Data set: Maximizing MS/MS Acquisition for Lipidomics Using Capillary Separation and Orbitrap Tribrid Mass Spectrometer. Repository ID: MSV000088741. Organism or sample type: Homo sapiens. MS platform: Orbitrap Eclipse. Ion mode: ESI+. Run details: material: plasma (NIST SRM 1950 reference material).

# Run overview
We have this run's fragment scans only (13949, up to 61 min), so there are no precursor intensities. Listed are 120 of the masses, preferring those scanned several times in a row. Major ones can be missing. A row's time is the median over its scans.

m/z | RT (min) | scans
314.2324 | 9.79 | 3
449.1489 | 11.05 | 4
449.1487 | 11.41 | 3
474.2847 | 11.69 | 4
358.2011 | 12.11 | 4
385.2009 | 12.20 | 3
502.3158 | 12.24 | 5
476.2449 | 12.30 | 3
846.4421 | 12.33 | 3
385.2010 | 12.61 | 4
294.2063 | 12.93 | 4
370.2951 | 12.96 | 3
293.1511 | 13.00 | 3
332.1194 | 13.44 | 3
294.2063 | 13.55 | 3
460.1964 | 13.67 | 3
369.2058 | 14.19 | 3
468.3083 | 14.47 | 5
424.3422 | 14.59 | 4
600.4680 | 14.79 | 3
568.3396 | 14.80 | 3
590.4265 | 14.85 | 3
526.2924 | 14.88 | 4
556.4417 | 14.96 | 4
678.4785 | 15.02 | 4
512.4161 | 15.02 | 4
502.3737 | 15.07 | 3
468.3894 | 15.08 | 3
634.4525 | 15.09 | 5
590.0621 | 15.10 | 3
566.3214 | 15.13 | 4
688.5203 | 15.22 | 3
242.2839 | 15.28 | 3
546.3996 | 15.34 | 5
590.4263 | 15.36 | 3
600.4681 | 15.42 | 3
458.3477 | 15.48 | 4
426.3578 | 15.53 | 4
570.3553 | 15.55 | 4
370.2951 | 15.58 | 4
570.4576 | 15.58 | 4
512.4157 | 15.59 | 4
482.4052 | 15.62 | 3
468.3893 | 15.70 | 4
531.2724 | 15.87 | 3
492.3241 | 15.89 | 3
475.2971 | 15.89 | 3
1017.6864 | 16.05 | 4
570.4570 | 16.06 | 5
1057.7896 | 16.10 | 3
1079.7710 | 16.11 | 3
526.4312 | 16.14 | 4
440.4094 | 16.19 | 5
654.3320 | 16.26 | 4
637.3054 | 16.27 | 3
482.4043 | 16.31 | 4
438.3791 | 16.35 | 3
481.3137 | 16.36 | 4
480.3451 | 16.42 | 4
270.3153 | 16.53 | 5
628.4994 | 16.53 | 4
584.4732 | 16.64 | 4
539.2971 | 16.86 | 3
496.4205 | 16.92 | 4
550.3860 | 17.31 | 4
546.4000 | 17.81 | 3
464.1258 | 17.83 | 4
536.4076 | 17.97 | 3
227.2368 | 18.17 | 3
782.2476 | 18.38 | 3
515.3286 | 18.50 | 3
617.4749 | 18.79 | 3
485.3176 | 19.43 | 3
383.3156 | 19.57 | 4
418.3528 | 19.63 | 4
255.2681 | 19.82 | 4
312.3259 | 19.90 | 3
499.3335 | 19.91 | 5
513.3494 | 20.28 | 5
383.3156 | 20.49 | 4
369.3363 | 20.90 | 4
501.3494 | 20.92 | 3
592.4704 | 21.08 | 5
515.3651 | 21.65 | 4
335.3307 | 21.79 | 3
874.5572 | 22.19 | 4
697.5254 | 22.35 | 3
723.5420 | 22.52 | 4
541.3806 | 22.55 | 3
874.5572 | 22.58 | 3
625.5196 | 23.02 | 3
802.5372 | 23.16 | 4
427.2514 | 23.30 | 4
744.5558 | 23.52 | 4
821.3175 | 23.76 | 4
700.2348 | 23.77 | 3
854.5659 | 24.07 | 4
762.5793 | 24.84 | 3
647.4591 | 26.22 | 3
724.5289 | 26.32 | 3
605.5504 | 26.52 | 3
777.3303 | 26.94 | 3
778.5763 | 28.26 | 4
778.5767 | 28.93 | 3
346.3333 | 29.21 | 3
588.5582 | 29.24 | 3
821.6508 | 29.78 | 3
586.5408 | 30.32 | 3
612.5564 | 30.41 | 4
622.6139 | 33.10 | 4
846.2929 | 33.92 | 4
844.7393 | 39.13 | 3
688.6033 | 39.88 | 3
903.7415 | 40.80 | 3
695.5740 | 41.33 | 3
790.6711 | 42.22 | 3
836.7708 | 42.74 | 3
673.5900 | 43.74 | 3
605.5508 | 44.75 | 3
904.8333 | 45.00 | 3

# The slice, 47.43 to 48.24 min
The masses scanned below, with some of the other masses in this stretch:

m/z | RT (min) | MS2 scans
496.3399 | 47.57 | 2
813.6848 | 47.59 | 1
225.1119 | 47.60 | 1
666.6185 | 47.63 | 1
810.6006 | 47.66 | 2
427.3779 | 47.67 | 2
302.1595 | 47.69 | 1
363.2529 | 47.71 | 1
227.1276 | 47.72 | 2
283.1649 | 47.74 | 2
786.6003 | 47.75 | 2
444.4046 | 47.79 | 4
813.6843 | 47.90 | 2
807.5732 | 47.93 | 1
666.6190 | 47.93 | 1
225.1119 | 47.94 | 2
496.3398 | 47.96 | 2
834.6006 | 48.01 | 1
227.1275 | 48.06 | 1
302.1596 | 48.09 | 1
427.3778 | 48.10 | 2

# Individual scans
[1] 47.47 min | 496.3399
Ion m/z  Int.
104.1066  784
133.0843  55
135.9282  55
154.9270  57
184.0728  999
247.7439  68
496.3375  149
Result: Fragments are those of a lysophosphatidylcholine. Mass fits LPC 16:0, C24H50NO7P, as [M+H]+.
Fragment ions: 496.3375: C24H51NO7P+ precursor; 184.0728: C5H15NO4P+; 104.1066: C5H14NO+

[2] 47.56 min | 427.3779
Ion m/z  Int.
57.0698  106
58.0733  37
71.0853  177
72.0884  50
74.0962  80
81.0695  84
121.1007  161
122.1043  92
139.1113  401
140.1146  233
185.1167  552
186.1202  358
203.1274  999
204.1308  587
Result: C26H51O4+; most likely C26H50O4 as [M+H]+. No structure assigned. Estimated probability 0.99. Class: Fatty Acyls.
Possible structures for C26H50O4 [M+H]+ (probability): bis (2ethylhexyl) sebacate, CCCCC(CC)COC(=O)CCCCCCCCC(=O)OCC(CC)CCCC 10%; Dioctyl sebacate, CCCCCCCCOC(=O)CCCCCCCCC(=O)OCCCCCCCC 10%; bis(6-methylheptyl) decanedioate, CC(C)CCCCCOC(=O)CCCCCCCCC(=O)OCCCCCC(C)C 3%; none of these 77%
Fragment ions: 203.1274: C10H19O4+; 185.1167: C10H17O3+; 139.1113: C9H15O+; 121.1007: C9H13+; 81.0695: C6H9+; 71.0853: C5H11+; 57.0698: C4H9+

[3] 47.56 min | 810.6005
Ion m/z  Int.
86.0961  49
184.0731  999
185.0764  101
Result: [M+H]+ of PC 38:4, C46H84NO8P (rule-based lipid annotation). Sum composition; the individual chains are not resolved.
Fragment ions: 184.0731: C5H15NO4P+; 86.0961: C5H12N+

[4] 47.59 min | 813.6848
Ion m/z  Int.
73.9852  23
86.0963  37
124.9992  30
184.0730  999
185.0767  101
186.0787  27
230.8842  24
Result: SM 42:2;O2, C47H93N2O6P, [M+H]+; sphingomyelin by its class-specific fragments. Only the total of carbons and double bonds is known.
Fragment ions: 184.0730: C5H15NO4P+

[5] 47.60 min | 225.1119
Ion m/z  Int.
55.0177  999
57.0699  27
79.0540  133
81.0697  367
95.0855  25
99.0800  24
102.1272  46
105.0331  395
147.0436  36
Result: C12H17O4+; most likely C12H16O4 as [M+H]+. No structure assigned. Estimated probability 0.93.
Possible structures for C12H16O4 [M+H]+ (probability): (2-prop-2-enoyloxycyclohexyl) prop-2-enoate, C=CC(=O)OC1CCCCC1OC(=O)C=C 10%; (4-prop-2-enoyloxycyclohexyl) prop-2-enoate, C=CC(=O)OC1CCC(OC(=O)C=C)CC1 8%; (3-prop-2-enoyloxycyclohexyl) prop-2-enoate, C=CC(=O)OC1CCCC(OC(=O)C=C)C1 3%; none of these 79%
Fragment ions: 105.0331: C7H5O+ (loss of C5H12O3); 81.0697: C6H9+ (loss of C6H8O4); 79.0540: C6H7+ (loss of C6H10O4); 55.0177: C3H3O+ (loss of C9H14O3)

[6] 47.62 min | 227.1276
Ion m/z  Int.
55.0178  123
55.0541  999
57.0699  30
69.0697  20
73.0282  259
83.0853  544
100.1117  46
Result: C12H19O4+; most likely C12H18O4 as [M+H]+. No structure assigned. Estimated probability 0.99.
Possible structures for C12H18O4 [M+H]+ (probability): 1,6-Bis(acryloyloxy)hexane, C=CC(=O)OCCCCCCOC(=O)C=C 49%; (3-methyl-5-prop-2-enoyloxypentyl) prop-2-enoate, C=CC(=O)OCCC(C)CCOC(=O)C=C 7%; 2-prop-2-enoyloxyhexyl prop-2-enoate, C=CC(=O)OCC(CCCC)OC(=O)C=C 4%; 5-prop-2-enoyloxyhexyl prop-2-enoate, C=CC(=O)OCCCCC(C)OC(=O)C=C 4%; none of these 36%
Fragment ions: 83.0853: C6H11+ (loss of C6H8O4); 73.0282: C3H5O2+ (loss of C9H14O2); 55.0541: C4H7+ (loss of C8H12O4); 55.0178: C3H3O+ (loss of C9H16O3)

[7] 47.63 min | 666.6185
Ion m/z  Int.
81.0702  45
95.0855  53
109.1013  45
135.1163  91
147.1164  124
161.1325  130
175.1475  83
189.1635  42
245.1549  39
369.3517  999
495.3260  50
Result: cholesteryl ester; CE 18:2; C45H76O2; [M+NH4]+.
Fragment ions: 369.3517: C27H45+; 189.1635: C14H21+; 175.1475: C13H19+; 161.1325: C12H17+; 147.1164: C11H15+; 135.1163: C10H15+; 109.1013: C8H13+; 95.0855: C7H11+; 81.0702: C6H9+

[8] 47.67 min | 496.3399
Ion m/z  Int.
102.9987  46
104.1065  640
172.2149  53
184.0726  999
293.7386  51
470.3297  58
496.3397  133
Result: [M+H]+ of LPC 16:0, C24H50NO7P (rule-based lipid annotation).
Fragment ions: 496.3397: C24H51NO7P+ precursor; 184.0726: C5H15NO4P+; 104.1065: C5H14NO+

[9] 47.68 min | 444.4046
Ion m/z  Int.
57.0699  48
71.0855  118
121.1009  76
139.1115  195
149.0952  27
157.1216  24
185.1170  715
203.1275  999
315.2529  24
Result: The ion is C26H54NO4+. Estimated probability 1.00. Class: Fatty Acyls.
Fragment ions: 203.1275: C10H19O4+; 185.1170: C10H17O3+; 139.1115: C9H15O+; 121.1009: C9H13+; 71.0855: C5H11+; 57.0699: C4H9+

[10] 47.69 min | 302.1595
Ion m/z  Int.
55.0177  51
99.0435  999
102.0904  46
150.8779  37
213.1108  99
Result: C14H24NO6+; most likely C14H20O6 as [M+NH4]+. No structure assigned. Estimated probability 0.97.
Fragment ions: 213.1108: C11H17O4+ (loss of C3H7NO2); 99.0435: C5H7O2+; 55.0177: C3H3O+

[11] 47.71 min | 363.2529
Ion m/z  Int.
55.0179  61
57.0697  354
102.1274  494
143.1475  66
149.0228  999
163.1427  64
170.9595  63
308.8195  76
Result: The ion is C22H35O4+. Estimated probability 0.94. Class: Benzene and substituted derivatives.
Possible structures for C22H34O4 [M+H]+ (probability): Diisoheptyl phthalate, CC(C)CCCCOC(=O)c1ccccc1C(=O)OCCCCC(C)C 22%; Diheptyl phthalate, CCCCCCCOC(=O)c1ccccc1C(=O)OCCCCCCC 15%; 2-(12-methyltridecoxycarbonyl)benzoic acid, CC(C)CCCCCCCCCCCOC(=O)c1ccccc1C(=O)O 3%; none of these 60%
Fragment ions: 149.0228: C8H5O3+; 57.0697: C4H9+; 55.0179: C3H3O+

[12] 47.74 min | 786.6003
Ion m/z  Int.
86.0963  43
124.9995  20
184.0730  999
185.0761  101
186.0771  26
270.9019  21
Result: Level 3: PC 36:2 | C44H84NO8P | [M+H]+. Sum composition; the individual chains are not resolved.
Fragment ions: 184.0730: C5H15NO4P+; 86.0963: C5H12N+

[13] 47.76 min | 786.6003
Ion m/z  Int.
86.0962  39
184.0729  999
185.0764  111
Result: Lipid: PC 36:2 (C44H84NO8P, [M+H]+). Only the total of carbons and double bonds is known.
Fragment ions: 184.0729: C5H15NO4P+

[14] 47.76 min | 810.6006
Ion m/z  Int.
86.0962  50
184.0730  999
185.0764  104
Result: Level 3: PC 38:4 | C46H84NO8P | [M+H]+. Sum composition; the individual chains are not resolved.
Fragment ions: 184.0730: C5H15NO4P+; 86.0962: C5H12N+

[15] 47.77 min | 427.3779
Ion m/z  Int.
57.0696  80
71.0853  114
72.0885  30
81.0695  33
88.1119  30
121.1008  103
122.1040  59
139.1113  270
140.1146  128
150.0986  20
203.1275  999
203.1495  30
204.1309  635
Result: C26H51O4+; most likely C26H50O4 as [M+H]+. No structure assigned. Estimated probability 0.99.
Fragment ions: 203.1275: C10H19O4+; 139.1113: C9H15O+; 121.1008: C9H13+; 71.0853: C5H11+; 57.0696: C4H9+

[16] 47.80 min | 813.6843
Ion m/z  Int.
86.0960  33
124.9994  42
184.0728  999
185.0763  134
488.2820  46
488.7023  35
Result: [M+H]+ of SM 42:2;O2, C47H93N2O6P (rule-based lipid annotation).
Fragment ions: 184.0728: C5H15NO4P+; 124.9994: C2H6O4P+

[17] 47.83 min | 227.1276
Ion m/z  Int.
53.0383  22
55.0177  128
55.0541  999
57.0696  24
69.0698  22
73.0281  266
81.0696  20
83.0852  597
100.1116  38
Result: C12H19O4+; most likely C12H18O4 as [M+H]+. No structure assigned. Estimated probability 0.99.
Possible structures for C12H18O4 [M+H]+ (probability): 1,6-Bis(acryloyloxy)hexane, C=CC(=O)OCCCCCCOC(=O)C=C 49%; (3-methyl-5-prop-2-enoyloxypentyl) prop-2-enoate, C=CC(=O)OCCC(C)CCOC(=O)C=C 7%; 2-prop-2-enoyloxyhexyl prop-2-enoate, C=CC(=O)OCC(CCCC)OC(=O)C=C 4%; 5-prop-2-enoyloxyhexyl prop-2-enoate, C=CC(=O)OCCCCC(C)OC(=O)C=C 4%; none of these 36%
Fragment ions: 83.0852: C6H11+ (loss of C6H8O4); 73.0281: C3H5O2+ (loss of C9H14O2); 55.0541: C4H7+ (loss of C8H12O4); 55.0177: C3H3O+ (loss of C9H16O3)

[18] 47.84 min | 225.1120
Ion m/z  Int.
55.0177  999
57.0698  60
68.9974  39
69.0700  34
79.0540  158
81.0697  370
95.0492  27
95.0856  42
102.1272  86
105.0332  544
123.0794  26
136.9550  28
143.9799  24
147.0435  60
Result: C12H17O4+; most likely C12H16O4 as [M+H]+. No structure assigned. Estimated probability 0.92.
Possible structures for C12H16O4 [M+H]+ (probability): (2-prop-2-enoyloxycyclohexyl) prop-2-enoate, C=CC(=O)OC1CCCCC1OC(=O)C=C 10%; (4-prop-2-enoyloxycyclohexyl) prop-2-enoate, C=CC(=O)OC1CCC(OC(=O)C=C)CC1 8%; (3-prop-2-enoyloxycyclohexyl) prop-2-enoate, C=CC(=O)OC1CCCC(OC(=O)C=C)C1 3%; none of these 79%
Fragment ions: 147.0435: C9H7O2+; 105.0332: C7H5O+ (loss of C5H12O3); 95.0856: C7H11+ (loss of C5H6O4); 81.0697: C6H9+ (loss of C6H8O4); 79.0540: C6H7+ (loss of C6H10O4); 57.0698: C4H9+ (loss of C8H8O4); 55.0177: C3H3O+ (loss of C9H14O3)

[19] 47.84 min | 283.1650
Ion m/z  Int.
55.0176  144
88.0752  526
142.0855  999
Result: Tentative composition C14H23N2O4+. Estimated probability 0.74.
Fragment ions: 142.0855: C7H12NO2+ (loss of C7H11NO2); 88.0752: C4H10NO+ (loss of C10H13NO3); 55.0176: C3H3O+

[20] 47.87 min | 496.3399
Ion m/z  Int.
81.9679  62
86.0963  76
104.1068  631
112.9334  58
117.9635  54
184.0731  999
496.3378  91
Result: lysophosphatidylcholine; LPC 16:0; C24H50NO7P; [M+H]+.
Fragment ions: 496.3378: C24H51NO7P+ precursor; 184.0731: C5H15NO4P+; 104.1068: C5H14NO+; 86.0963: C5H12N+

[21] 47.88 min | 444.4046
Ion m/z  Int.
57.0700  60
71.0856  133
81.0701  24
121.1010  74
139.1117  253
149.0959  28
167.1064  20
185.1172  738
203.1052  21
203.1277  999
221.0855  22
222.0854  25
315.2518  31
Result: The ion is C26H54NO4+. Estimated probability 1.00. Class: Fatty Acyls.
Fragment ions: 203.1277: C10H19O4+; 185.1172: C10H17O3+; 139.1117: C9H15O+; 121.1010: C9H13+; 71.0856: C5H11+; 57.0700: C4H9+

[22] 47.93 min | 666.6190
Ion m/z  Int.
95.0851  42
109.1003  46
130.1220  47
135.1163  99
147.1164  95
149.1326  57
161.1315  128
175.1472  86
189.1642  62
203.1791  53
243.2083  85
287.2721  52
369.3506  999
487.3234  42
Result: CE 18:2, C45H76O2, [M+NH4]+; cholesteryl ester by its class-specific fragments. The chain is known only by its carbons and double bonds.
Fragment ions: 369.3506: C27H45+; 287.2721: C21H35+; 203.1791: C15H23+; 189.1642: C14H21+; 175.1472: C13H19+; 161.1315: C12H17+; 149.1326: C11H17+; 147.1164: C11H15+; 135.1163: C10H15+; 130.1220: C7H16NO+; 109.1003: C8H13+; 95.0851: C7H11+

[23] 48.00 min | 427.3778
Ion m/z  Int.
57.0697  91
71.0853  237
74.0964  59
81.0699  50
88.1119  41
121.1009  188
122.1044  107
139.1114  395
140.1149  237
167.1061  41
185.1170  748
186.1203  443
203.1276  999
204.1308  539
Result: C26H51O4+; most likely C26H50O4 as [M+H]+. No structure assigned. Estimated probability 0.99. Class: Fatty Acyls.
Possible structures for C26H50O4 [M+H]+ (probability): bis (2ethylhexyl) sebacate, CCCCC(CC)COC(=O)CCCCCCCCC(=O)OCC(CC)CCCC 10%; Dioctyl sebacate, CCCCCCCCOC(=O)CCCCCCCCC(=O)OCCCCCCCC 10%; bis(6-methylheptyl) decanedioate, CC(C)CCCCCOC(=O)CCCCCCCCC(=O)OCCCCCC(C)C 3%; none of these 77%
Fragment ions: 203.1276: C10H19O4+; 185.1170: C10H17O3+; 167.1061: C10H15O2+; 139.1114: C9H15O+; 121.1009: C9H13+; 81.0699: C6H9+; 71.0853: C5H11+; 57.0697: C4H9+

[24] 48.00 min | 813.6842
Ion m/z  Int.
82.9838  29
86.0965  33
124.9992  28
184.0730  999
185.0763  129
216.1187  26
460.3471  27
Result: Level 3: SM 42:2;O2 | C47H93N2O6P | [M+H]+. Sum composition; the individual chains are not resolved.
Fragment ions: 184.0730: C5H15NO4P+

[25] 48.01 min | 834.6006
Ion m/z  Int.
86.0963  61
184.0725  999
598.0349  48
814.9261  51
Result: C48H85NO8P+; most likely C48H84NO8P as [M+H]+. No structure assigned. Estimated probability 0.95. Class: Glycerophospholipids.
Fragment ions: 184.0725: C5H15NO4P+; 86.0963: C5H12N+

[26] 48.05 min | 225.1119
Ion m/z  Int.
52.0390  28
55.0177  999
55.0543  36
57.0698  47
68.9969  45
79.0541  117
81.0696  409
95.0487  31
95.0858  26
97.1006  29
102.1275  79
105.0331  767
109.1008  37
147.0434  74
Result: C12H17O4+; most likely C12H16O4 as [M+H]+. No structure assigned. Estimated probability 0.93.
Possible structures for C12H16O4 [M+H]+ (probability): (2-prop-2-enoyloxycyclohexyl) prop-2-enoate, C=CC(=O)OC1CCCCC1OC(=O)C=C 10%; (4-prop-2-enoyloxycyclohexyl) prop-2-enoate, C=CC(=O)OC1CCC(OC(=O)C=C)CC1 8%; (3-prop-2-enoyloxycyclohexyl) prop-2-enoate, C=CC(=O)OC1CCCC(OC(=O)C=C)C1 3%; none of these 79%
Fragment ions: 147.0434: C9H7O2+; 105.0331: C7H5O+ (loss of C5H12O3); 81.0696: C6H9+ (loss of C6H8O4); 79.0541: C6H7+ (loss of C6H10O4); 68.9969: C3HO2+ (loss of C9H16O2); 57.0698: C4H9+ (loss of C8H8O4); 55.0177: C3H3O+ (loss of C9H14O3)

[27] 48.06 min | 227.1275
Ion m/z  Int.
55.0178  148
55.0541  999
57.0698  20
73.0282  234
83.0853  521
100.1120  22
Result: C12H19O4+; most likely C12H18O4 as [M+H]+. No structure assigned. Estimated probability 0.99.
Possible structures for C12H18O4 [M+H]+ (probability): 1,6-Bis(acryloyloxy)hexane, C=CC(=O)OCCCCCCOC(=O)C=C 49%; (3-methyl-5-prop-2-enoyloxypentyl) prop-2-enoate, C=CC(=O)OCCC(C)CCOC(=O)C=C 7%; 2-prop-2-enoyloxyhexyl prop-2-enoate, C=CC(=O)OCC(CCCC)OC(=O)C=C 4%; 5-prop-2-enoyloxyhexyl prop-2-enoate, C=CC(=O)OCCCCC(C)OC(=O)C=C 4%; none of these 36%
Fragment ions: 83.0853: C6H11+ (loss of C6H8O4); 73.0282: C3H5O2+ (loss of C9H14O2); 55.0541: C4H7+ (loss of C8H12O4); 55.0178: C3H3O+ (loss of C9H16O3)

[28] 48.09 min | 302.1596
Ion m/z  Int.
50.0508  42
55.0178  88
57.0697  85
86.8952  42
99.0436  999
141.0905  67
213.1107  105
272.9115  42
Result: C14H24NO6+; most likely C14H20O6 as [M+NH4]+. No structure assigned. Estimated probability 0.96.
Fragment ions: 213.1107: C11H17O4+ (loss of C3H7NO2); 141.0905: C8H13O2+ (loss of C6H11NO4); 99.0436: C5H7O2+; 57.0697: C4H9+; 55.0178: C3H3O+

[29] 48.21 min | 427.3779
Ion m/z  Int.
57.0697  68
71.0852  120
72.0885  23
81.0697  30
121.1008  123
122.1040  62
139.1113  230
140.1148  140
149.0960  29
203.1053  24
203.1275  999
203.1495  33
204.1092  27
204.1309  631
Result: C26H51O4+; most likely C26H50O4 as [M+H]+. No structure assigned. Estimated probability 0.99.
Fragment ions: 203.1275: C10H19O4+; 139.1113: C9H15O+; 121.1008: C9H13+; 71.0852: C5H11+; 57.0697: C4H9+

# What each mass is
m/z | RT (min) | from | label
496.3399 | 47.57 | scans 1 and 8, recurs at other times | LPC 16:0, C24H50NO7P [M+H]+ (perhaps background, or a peak's tail)
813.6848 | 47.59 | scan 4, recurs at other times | SM 42:2;O2, C47H93N2O6P [M+H]+ (perhaps background, or a peak's tail)
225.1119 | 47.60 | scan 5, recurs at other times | probably C12H16O4 [M+H]+ (perhaps background, or a peak's tail)
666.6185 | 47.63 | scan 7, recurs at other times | CE 18:2, C45H76O2 [M+NH4]+ (perhaps background, or a peak's tail)
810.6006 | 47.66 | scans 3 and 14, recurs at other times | PC 38:4, C46H84NO8P [M+H]+ (perhaps background, or a peak's tail)
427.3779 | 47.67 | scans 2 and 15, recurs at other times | probably C26H50O4 [M+H]+ (perhaps background, or a peak's tail)
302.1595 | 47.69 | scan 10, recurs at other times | probably C14H20O6 [M+NH4]+ (perhaps background, or a peak's tail)
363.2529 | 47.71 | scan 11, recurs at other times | C22H35O4+ (perhaps background, or a peak's tail)
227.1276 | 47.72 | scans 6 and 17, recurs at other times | probably C12H18O4 [M+H]+ (perhaps background, or a peak's tail)
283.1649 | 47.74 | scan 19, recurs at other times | tentatively C14H23N2O4+ (perhaps background, or a peak's tail)
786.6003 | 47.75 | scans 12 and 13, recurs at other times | PC 36:2, C44H84NO8P [M+H]+ (perhaps background, or a peak's tail)
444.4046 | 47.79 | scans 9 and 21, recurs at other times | C26H54NO4+ (perhaps background, or a peak's tail)
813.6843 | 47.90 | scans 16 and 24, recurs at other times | SM 42:2;O2, C47H93N2O6P [M+H]+ (perhaps background, or a peak's tail)
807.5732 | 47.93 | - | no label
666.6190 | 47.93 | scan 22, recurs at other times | CE 18:2, C45H76O2 [M+NH4]+ (perhaps background, or a peak's tail)
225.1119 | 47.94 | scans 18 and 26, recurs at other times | probably C12H16O4 [M+H]+ (perhaps background, or a peak's tail)
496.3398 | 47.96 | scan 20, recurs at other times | LPC 16:0, C24H50NO7P [M+H]+ (perhaps background, or a peak's tail)
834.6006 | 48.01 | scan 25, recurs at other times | probably C48H84NO8P [M+H]+ (perhaps background, or a peak's tail)
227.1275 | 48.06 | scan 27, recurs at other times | probably C12H18O4 [M+H]+ (perhaps background, or a peak's tail)
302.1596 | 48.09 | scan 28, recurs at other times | probably C14H20O6 [M+NH4]+ (perhaps background, or a peak's tail)
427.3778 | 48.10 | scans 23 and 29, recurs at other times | probably C26H50O4 [M+H]+ (perhaps background, or a peak's tail)